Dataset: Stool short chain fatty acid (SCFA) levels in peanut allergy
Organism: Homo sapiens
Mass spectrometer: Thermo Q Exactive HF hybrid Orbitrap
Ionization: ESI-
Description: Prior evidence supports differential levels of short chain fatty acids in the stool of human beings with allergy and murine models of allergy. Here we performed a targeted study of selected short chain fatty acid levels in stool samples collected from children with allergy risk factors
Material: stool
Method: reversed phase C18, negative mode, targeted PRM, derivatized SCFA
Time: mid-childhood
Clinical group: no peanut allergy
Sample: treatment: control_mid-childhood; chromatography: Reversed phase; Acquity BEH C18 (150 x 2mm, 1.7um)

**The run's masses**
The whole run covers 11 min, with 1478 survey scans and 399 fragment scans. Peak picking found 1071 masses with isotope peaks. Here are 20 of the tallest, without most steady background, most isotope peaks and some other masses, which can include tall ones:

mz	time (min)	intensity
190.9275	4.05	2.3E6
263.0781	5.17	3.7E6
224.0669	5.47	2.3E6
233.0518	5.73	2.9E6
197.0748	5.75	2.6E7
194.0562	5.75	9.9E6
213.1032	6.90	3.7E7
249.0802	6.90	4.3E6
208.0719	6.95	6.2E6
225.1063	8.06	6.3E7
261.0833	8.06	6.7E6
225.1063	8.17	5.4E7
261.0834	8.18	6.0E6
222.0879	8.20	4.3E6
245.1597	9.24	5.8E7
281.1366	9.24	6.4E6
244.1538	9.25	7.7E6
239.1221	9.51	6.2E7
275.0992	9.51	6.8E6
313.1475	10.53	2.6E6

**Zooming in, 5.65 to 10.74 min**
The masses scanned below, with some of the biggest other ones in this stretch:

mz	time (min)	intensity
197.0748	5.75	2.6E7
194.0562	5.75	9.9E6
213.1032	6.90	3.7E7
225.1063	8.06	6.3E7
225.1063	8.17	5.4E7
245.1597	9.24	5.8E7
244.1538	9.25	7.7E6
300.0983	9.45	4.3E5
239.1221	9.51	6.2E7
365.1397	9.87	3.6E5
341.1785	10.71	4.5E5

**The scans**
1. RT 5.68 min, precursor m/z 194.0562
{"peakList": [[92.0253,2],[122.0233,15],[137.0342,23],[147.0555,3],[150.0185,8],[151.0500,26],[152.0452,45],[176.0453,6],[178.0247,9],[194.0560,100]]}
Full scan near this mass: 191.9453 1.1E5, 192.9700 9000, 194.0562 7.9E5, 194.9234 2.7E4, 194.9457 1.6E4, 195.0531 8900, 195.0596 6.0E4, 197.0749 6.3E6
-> The ion is C8H8N3O3-. May be an in-source fragment. Estimated probability 1.00.

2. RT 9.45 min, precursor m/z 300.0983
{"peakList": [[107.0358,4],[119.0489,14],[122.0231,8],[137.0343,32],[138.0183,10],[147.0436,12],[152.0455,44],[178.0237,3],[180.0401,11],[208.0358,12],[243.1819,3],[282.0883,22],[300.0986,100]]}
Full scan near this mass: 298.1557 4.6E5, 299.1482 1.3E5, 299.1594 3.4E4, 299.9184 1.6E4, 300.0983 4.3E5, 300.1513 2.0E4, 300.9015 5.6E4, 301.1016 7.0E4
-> Assigned ions: 282.0883 C15H12N3O3-, 152.0455 C6H6N3O2-, 137.0343 C6H5N2O2-, 119.0489 C8H7O-. Ion C15H14N3O4-, likely [M-H]- of C15H15N3O4; structure open. Estimated probability 0.92. Likely class: Benzene and substituted derivatives.
Ranked candidates for C15H15N3O4 [M-H]-: 22% O=C(NNc1ccc([N+](=O)[O-])cc1)C(O)Cc1ccccc1 (in silico); 78% none of these

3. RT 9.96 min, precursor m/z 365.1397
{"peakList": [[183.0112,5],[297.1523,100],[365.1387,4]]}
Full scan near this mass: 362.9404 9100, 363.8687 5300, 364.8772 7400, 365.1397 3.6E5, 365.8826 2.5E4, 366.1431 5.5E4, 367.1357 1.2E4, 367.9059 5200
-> Ion C17H26NaO5S-, likely [M-H+HCOONa]- of C16H26O3S; structure open. Estimated probability 0.93. Likely class: Benzene and substituted derivatives. Another ion of the same compound would help confirm this.

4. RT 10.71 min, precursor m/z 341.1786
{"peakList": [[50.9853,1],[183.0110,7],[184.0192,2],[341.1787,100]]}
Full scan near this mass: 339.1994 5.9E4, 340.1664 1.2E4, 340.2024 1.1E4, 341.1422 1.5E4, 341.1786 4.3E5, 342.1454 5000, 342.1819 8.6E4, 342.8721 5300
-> Ion C18H29O4S-, likely [M-H]- of C18H30O4S; structure open. Estimated probability 0.97. Likely class: Benzene and substituted derivatives.

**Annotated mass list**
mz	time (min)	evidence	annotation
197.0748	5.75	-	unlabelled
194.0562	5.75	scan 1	C8H8N3O3-
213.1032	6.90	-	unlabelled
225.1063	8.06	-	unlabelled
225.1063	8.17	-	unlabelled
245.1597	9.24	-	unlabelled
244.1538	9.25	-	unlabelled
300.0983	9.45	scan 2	probably C15H15N3O4 [M-H]-
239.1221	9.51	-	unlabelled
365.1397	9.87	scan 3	probably C16H26O3S [M-H+HCOONa]-
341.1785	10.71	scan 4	probably C18H30O4S [M-H]-